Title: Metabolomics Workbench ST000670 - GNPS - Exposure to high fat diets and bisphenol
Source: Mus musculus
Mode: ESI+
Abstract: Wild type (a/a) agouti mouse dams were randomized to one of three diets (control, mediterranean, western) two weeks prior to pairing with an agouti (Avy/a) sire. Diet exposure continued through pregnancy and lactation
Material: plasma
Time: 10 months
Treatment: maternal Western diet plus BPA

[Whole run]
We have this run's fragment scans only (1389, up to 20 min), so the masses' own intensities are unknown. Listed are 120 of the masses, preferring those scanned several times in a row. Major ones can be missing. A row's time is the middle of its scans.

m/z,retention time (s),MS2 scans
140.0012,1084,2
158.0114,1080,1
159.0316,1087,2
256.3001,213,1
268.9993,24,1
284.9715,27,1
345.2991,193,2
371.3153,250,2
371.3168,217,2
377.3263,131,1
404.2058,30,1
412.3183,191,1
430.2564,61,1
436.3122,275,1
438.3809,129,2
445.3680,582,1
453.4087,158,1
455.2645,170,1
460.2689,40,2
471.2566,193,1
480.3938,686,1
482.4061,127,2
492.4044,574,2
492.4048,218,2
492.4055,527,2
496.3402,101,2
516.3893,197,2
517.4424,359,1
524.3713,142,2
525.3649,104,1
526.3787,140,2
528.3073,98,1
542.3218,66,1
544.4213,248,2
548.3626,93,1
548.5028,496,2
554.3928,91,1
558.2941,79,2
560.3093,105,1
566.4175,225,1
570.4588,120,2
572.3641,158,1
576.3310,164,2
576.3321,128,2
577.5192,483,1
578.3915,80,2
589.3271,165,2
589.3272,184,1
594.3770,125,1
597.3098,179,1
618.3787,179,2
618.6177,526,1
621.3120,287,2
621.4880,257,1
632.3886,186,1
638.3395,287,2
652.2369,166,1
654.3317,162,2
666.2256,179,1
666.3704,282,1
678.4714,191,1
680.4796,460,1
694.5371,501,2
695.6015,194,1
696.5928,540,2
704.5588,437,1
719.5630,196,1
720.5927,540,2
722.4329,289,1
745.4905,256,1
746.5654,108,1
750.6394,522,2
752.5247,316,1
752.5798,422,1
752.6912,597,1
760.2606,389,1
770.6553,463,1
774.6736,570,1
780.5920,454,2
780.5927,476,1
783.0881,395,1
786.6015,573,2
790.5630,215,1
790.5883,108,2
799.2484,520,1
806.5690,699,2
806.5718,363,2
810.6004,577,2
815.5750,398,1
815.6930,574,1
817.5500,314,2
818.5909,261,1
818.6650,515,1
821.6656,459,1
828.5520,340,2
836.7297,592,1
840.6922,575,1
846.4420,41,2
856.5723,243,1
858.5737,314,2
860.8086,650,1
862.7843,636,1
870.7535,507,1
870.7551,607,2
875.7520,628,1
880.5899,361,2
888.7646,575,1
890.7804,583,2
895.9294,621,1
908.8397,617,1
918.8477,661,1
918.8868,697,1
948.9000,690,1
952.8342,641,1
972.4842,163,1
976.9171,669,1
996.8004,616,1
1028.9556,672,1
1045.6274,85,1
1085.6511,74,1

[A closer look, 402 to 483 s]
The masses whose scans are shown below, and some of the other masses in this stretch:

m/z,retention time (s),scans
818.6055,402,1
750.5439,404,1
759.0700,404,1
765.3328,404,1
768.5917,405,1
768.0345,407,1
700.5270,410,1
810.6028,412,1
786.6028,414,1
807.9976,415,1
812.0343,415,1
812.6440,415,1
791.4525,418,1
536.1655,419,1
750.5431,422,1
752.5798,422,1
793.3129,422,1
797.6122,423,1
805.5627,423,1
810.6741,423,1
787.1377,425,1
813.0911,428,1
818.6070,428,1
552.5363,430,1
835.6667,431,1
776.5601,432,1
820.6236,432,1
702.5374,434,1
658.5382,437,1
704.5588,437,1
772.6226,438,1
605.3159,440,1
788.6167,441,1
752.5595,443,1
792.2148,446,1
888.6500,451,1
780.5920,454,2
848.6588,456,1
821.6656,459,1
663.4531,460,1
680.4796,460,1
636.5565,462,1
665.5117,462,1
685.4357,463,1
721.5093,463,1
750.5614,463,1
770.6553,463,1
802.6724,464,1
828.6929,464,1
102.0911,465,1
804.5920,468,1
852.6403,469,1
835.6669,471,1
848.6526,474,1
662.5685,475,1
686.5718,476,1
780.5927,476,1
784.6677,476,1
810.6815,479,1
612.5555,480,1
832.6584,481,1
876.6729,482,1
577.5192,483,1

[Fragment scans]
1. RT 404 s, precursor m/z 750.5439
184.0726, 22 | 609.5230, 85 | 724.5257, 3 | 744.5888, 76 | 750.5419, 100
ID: Composition C43H77NO7P+; not identified further. Class: Glycerophospholipids.
Annotated peaks:
  184.0726: C5H15NO4P+
  609.5230: C41H69O3+ (C2H8NO4P lost)
  750.5419: precursor

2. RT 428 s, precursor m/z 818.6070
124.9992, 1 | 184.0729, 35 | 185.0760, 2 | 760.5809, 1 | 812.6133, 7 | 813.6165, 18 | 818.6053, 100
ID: Lipid: PC O-40:7 (C48H84NO7P, [M+H]+). Sum composition; the individual chains are not resolved.
Annotated peaks:
  184.0729: C5H15NO4P+
  818.6053: precursor

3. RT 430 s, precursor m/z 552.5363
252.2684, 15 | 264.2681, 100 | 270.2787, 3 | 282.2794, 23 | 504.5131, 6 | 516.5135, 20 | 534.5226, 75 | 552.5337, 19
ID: ceramide; Cer 18:1;O2/17:0; C35H69NO3; [M+H]+.
Annotated peaks:
  252.2684: C17H34N+
  264.2681: C18H34N+
  282.2794: C18H36NO+
  504.5131: C34H66NO+ (CH4O2 lost)
  516.5135: C35H66NO+ (2 H2O lost)
  534.5226: C35H68NO2+ (H2O lost)
  552.5337: precursor

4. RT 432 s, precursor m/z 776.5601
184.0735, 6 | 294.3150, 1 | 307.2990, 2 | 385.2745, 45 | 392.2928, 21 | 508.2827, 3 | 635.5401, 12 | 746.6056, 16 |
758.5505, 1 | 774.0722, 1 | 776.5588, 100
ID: Composition C45H79NO7P+; not identified further. Class: Glycerophospholipids.
Annotated peaks:
  184.0735: C5H15NO4P+
  385.2745: C25H37O3+
  508.2827: C27H43NO6P+
  635.5401: C43H71O3+ (C2H8NO4P lost)
  776.5588: precursor

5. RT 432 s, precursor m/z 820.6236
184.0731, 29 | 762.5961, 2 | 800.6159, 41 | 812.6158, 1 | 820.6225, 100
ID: Level 3: PC O-40:6 | C48H86NO7P | [M+H]+. Sum composition; the individual chains are not resolved.
Annotated peaks:
  184.0731: C5H15NO4P+
  820.6225: precursor

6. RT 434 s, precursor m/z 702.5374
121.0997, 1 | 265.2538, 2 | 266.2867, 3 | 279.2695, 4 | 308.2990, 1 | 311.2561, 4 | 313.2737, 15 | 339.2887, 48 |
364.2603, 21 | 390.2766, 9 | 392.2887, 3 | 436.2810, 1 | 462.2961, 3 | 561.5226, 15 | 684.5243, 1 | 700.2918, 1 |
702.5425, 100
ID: C39H77NO7P+; most likely C39H76NO7P as [M+H]+. No structure assigned. Class: Glycerophospholipids.
Annotated peaks:
  279.2695: C19H35O+
  311.2561: C19H35O3+
  313.2737: C19H37O3+
  339.2887: C21H39O3+
  364.2603: C18H39NO4P+
  390.2766: C20H41NO4P+
  462.2961: C23H45NO6P+
  561.5226: C37H69O3+ (C2H8NO4P lost)
  702.5425: precursor

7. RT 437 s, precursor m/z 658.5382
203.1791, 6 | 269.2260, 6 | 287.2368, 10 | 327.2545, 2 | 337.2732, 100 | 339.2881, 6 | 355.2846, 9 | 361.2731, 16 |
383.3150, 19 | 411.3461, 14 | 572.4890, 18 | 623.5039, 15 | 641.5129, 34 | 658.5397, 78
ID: DG 18:2_20:4, C41H68O5, [M+NH4]+; diacylglycerol by its class-specific fragments. Chain lengths come from the fragments; sn-positions and double-bond positions are open.
Annotated peaks:
  203.1791: C15H23+
  269.2260: C20H29+
  287.2368: C20H31O+
  337.2732: C21H37O3+
  339.2881: C21H39O3+
  355.2846: C21H39O4+
  361.2731: C23H37O3+
  383.3150: C23H43O4+
  411.3461: C25H47O4+
  623.5039: C41H67O4+ (H2O + NH3 lost)
  641.5129: C41H69O5+ (NH3 lost)
  658.5397: precursor

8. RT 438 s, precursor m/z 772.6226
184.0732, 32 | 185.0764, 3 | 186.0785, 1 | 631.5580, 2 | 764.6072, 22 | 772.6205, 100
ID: [M+H]+ of PC O-36:2, C44H86NO7P (rule-based lipid annotation). Sum composition; the individual chains are not resolved.
Annotated peaks:
  184.0732: C5H15NO4P+
  772.6205: precursor

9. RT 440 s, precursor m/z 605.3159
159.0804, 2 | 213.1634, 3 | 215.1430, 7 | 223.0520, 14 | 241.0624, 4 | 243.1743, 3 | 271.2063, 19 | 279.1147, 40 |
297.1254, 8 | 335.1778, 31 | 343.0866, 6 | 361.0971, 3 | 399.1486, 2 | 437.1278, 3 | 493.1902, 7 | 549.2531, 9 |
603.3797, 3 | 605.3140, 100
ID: Formula C33H50O6P2, ion [M+H]+. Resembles Bis (2,4-di-tert-butylphenyl) pentaerythritol diphosphite (CC(C)(C)c1ccc(OP2OCC3(CO2)COP(Oc2ccc(C(C)(C)C)cc2C(C)(C)C)OC3)c(C(C)(C)C)c1) but not peak for peak; possibly an isomer.
Annotated peaks:
  159.0804: C11H11O+
  213.1634: C16H21+
  215.1430: C15H19O+
  223.0520: C11H12O3P+
  243.1743: C17H23O+
  271.2063: C19H27O+
  335.1778: C19H28O3P+
  605.3140: precursor

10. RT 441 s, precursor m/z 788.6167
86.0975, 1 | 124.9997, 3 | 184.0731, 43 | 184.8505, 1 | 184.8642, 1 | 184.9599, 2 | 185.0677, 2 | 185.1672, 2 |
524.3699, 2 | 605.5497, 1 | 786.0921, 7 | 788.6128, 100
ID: PC 36:1, C44H86NO8P, [M+H]+; phosphatidylcholine by its class-specific fragments. Sum composition; the individual chains are not resolved.
Annotated peaks:
  124.9997: C2H6O4P+
  184.0731: C5H15NO4P+
  524.3699: C26H55NO7P+
  788.6128: precursor

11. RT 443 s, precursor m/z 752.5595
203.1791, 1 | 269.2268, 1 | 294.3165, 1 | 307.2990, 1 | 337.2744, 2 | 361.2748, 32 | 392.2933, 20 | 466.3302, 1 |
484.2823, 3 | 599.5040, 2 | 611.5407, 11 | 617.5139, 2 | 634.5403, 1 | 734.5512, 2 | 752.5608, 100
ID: Lipid PE O-38:5 (C43H78NO7P, [M+H]+); chains and positions are not fixed.
Annotated peaks:
  294.3165: C20H40N+
  307.2990: C21H39O+
  337.2744: C21H37O3+
  361.2748: C23H37O3+
  484.2823: C25H43NO6P+
  599.5040: C39H67O4+ (C4H12NO3P lost)
  611.5407: C41H71O3+ (C2H8NO4P lost)
  734.5512: C43H77NO6P+ (H2O lost)
  752.5608: precursor

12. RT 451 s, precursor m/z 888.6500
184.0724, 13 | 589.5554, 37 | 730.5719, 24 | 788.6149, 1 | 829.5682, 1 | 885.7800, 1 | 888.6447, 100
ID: Ion formula probably C52H91NO8P+.
Annotated peaks:
  184.0724: C5H15NO4P+
  589.5554: C39H73O3+
  730.5719: C41H81NO7P+ (C11H10O lost)
  888.6447: precursor

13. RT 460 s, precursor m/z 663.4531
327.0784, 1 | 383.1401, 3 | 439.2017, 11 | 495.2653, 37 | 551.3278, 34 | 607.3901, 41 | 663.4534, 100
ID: Neutral formula C42H63O4P ([M+H]+); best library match Tris(2,4-di-tert-butylphenyl)phosphate, SMILES CC(C)(C)c1ccc(OP(=O)(Oc2ccc(C(C)(C)C)cc2C(C)(C)C)Oc2ccc(C(C)(C)C)cc2C(C)(C)C)c(C(C)(C)C)c1. Stereochemistry is not determined. Belongs to Organic acids and derivatives / Organic phosphoric acids and derivatives.
Annotated peaks:
  383.1401: C22H24O4P+
  439.2017: C26H32O4P+
  495.2653: C30H40O4P+ (C12H24 lost)
  551.3278: C34H48O4P+ (C8H16 lost)
  607.3901: C38H56O4P+ (C4H8 lost)
  663.4534: precursor

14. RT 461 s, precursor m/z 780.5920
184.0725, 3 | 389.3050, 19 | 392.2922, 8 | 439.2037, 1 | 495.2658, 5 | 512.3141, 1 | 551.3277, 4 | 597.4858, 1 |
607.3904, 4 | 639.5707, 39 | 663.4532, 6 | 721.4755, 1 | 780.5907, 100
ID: Composition C45H83NO7P+; not identified further. Class: Glycerophospholipids.
Annotated peaks:
  184.0725: C5H15NO4P+
  389.3050: C25H41O3+
  639.5707: C43H75O3+ (C2H8NO4P lost)
  780.5907: precursor

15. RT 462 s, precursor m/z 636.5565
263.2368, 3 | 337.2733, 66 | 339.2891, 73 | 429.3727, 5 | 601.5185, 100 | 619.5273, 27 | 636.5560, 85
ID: diacylglycerol; DG 18:1_18:2; C39H70O5; [M+NH4]+.
Annotated peaks:
  337.2733: C21H37O3+
  339.2891: C21H39O3+
  601.5185: C39H69O4+ (H2O + NH3 lost)
  619.5273: C39H71O5+ (NH3 lost)
  636.5560: precursor

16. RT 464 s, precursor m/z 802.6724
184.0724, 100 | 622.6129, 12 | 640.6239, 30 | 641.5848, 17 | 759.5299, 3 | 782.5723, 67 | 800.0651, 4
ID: [M+H]+ of PC O-38:1, C46H92NO7P (rule-based lipid annotation).
Annotated peaks:
  184.0724: C5H15NO4P+
  622.6129: C40H80NO3+ (C6H13O4P lost)
  640.6239: C40H82NO4+ (C6H11O3P lost)
  641.5848: C43H77O3+

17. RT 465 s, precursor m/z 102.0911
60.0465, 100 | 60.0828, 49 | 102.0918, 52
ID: Ion formula probably C5H12NO+.

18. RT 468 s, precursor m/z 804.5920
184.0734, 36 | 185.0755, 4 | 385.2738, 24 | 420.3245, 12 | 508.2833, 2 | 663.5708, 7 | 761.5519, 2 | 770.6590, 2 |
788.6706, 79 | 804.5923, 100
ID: Composition C47H83NO7P+; not identified further.

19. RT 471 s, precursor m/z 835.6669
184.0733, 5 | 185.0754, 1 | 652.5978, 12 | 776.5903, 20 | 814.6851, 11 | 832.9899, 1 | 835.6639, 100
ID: Lipid SM 42:2;O2 (C47H93N2O6P, [M+Na]+); chains and positions are not fixed.
Annotated peaks:
  776.5903: C44H84NNaO6P+ (C3H9N lost)
  835.6639: precursor

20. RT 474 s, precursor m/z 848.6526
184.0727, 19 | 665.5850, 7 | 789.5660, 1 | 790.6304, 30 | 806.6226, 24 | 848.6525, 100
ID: ether phosphatidylcholine; PC O-42:6; C50H90NO7P; [M+H]+.
Annotated peaks:
  184.0727: C5H15NO4P+
  806.6226: C48H87O7P+•
  848.6525: precursor

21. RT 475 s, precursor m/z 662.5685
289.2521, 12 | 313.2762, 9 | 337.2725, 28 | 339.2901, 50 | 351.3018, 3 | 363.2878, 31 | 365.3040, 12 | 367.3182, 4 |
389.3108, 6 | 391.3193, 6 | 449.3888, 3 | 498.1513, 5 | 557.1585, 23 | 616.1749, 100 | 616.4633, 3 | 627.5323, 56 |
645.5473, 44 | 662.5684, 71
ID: diacylglycerol; DG 38:4; C41H72O5; [M+NH4]+. Only the total of carbons and double bonds is known.
Annotated peaks:
  289.2521: C20H33O+
  337.2725: C21H37O3+
  339.2901: C21H39O3+
  363.2878: C23H39O3+
  365.3040: C23H41O3+
  367.3182: C23H43O3+
  391.3193: C25H43O3+
  627.5323: C41H71O4+ (H2O + NH3 lost)
  645.5473: C41H73O5+ (NH3 lost)
  662.5684: precursor

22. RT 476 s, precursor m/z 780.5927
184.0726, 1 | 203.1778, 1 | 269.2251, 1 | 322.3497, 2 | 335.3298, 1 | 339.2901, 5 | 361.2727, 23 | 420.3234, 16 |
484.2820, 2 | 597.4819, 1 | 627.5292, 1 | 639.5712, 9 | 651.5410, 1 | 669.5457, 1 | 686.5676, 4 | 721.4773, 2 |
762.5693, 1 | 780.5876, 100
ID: C45H83NO7P+; most likely C45H82NO7P as [M+H]+. No structure assigned. Class: Glycerophospholipids.
Annotated peaks:
  184.0726: C5H15NO4P+
  269.2251: C20H29+
  335.3298: C23H43O+
  339.2901: C21H39O3+
  361.2727: C23H37O3+
  484.2820: C25H43NO6P+
  597.4819: C32H70O7P+ (C13H13N lost)
  639.5712: C43H75O3+ (C2H8NO4P lost)
  780.5876: precursor

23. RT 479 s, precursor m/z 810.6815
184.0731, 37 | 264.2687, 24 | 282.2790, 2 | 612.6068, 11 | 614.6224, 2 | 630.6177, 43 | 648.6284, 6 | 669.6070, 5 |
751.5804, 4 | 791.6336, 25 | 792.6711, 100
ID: Neutral losses: H2O to 792.6711, C6H12O6 to 630.6177.

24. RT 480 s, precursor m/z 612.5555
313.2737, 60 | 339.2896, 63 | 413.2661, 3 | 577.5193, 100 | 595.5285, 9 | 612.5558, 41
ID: DG 16:0_18:1, C37H70O5, [M+NH4]+; diacylglycerol by its class-specific fragments. Chain lengths come from the fragments; sn-positions and double-bond positions are open.
Annotated peaks:
  313.2737: C19H37O3+
  339.2896: C21H39O3+
  577.5193: C37H69O4+ (H2O + NH3 lost)
  595.5285: C37H71O5+ (NH3 lost)
  612.5558: precursor

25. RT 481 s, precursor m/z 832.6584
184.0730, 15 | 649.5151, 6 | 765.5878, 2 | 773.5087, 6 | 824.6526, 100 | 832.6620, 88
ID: Ion formula probably C50H91NO6P+. Another ion of the same compound would help confirm this.

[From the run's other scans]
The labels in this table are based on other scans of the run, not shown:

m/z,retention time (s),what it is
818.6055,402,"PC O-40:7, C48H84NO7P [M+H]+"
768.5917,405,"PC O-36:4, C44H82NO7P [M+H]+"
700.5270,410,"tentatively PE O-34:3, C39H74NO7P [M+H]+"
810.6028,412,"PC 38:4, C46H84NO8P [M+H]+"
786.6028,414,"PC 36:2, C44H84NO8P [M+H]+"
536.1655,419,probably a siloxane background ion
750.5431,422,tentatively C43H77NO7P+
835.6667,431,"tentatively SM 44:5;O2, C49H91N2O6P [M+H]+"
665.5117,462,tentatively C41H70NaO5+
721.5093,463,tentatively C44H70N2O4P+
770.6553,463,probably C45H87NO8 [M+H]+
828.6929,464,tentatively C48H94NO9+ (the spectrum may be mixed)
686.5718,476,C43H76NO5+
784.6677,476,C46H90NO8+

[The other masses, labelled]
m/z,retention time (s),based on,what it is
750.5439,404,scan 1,C43H77NO7P+
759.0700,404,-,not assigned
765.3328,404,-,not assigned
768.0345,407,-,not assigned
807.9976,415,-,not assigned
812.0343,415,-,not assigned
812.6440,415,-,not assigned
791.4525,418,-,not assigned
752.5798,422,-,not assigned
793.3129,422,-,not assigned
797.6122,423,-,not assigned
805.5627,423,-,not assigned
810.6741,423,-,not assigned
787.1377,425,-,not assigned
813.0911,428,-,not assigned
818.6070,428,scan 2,"PC O-40:7, C48H84NO7P [M+H]+"
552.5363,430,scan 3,"Cer 18:1;O2/17:0, C35H69NO3 [M+H]+"
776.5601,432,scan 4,C45H79NO7P+
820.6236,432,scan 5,"PC O-40:6, C48H86NO7P [M+H]+"
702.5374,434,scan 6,probably C39H76NO7P [M+H]+
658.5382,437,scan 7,"DG 18:2_20:4, C41H68O5 [M+NH4]+"
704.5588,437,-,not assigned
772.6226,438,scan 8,"PC O-36:2, C44H86NO7P [M+H]+"
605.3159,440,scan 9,"tentatively Bis (2,4-di-tert-butylphenyl) pentaerythritol diphosphite or an isomer, C33H50O6P2 [M+H]+, usually a lab contaminant"
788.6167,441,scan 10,"PC 36:1, C44H86NO8P [M+H]+"
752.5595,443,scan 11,"PE O-38:5, C43H78NO7P [M+H]+"
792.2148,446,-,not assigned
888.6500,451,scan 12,tentatively C52H91NO8P+
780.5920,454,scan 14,C45H83NO7P+
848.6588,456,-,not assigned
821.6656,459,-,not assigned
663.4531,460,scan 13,"putatively Tris(2,4-di-tert-butylphenyl)phosphate, C42H63O4P [M+H]+, usually a lab contaminant"
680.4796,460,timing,"probably [M+NH4]+ of the molecule that gives 663.4531 (putatively Tris(2,4-di-tert-butylphenyl)phosphate), usually a lab contaminant"
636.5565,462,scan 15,"DG 18:1_18:2, C39H70O5 [M+NH4]+"
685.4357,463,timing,"probably [M+Na]+ of the molecule that gives 663.4531 (putatively Tris(2,4-di-tert-butylphenyl)phosphate), usually a lab contaminant"
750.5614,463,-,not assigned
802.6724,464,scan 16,"PC O-38:1, C46H92NO7P [M+H]+"
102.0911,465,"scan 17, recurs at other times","tentatively C5H12NO+ (perhaps background, or a peak's tail)"
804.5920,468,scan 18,probably C47H83NO7P+
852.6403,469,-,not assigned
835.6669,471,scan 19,"SM 42:2;O2, C47H93N2O6P [M+Na]+"
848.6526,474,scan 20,"PC O-42:6, C50H90NO7P [M+H]+"
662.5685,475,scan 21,"DG 38:4, C41H72O5 [M+NH4]+"
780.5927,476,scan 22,probably C45H82NO7P [M+H]+
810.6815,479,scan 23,not assigned
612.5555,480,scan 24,"DG 16:0_18:1, C37H70O5 [M+NH4]+"
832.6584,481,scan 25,tentatively C50H91NO6P+
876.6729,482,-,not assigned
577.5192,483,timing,probably [M+H-H2O]+ of the molecule that gives 612.5555 (DG 16:0_18:1)

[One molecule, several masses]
- At 460 s, 3 masses probably come from one molecule, putatively Tris(2,4-di-tert-butylphenyl)phosphate (C42H63O4P), usually a lab contaminant: 663.4531 [M+H]+, 685.4357 [M+Na]+ and 680.4796 [M+NH4]+.
- At 480 s, 2 masses probably come from one molecule, DG 16:0_18:1 (C37H70O5): 612.5555 [M+NH4]+ and 577.5192 [M+H-H2O]+.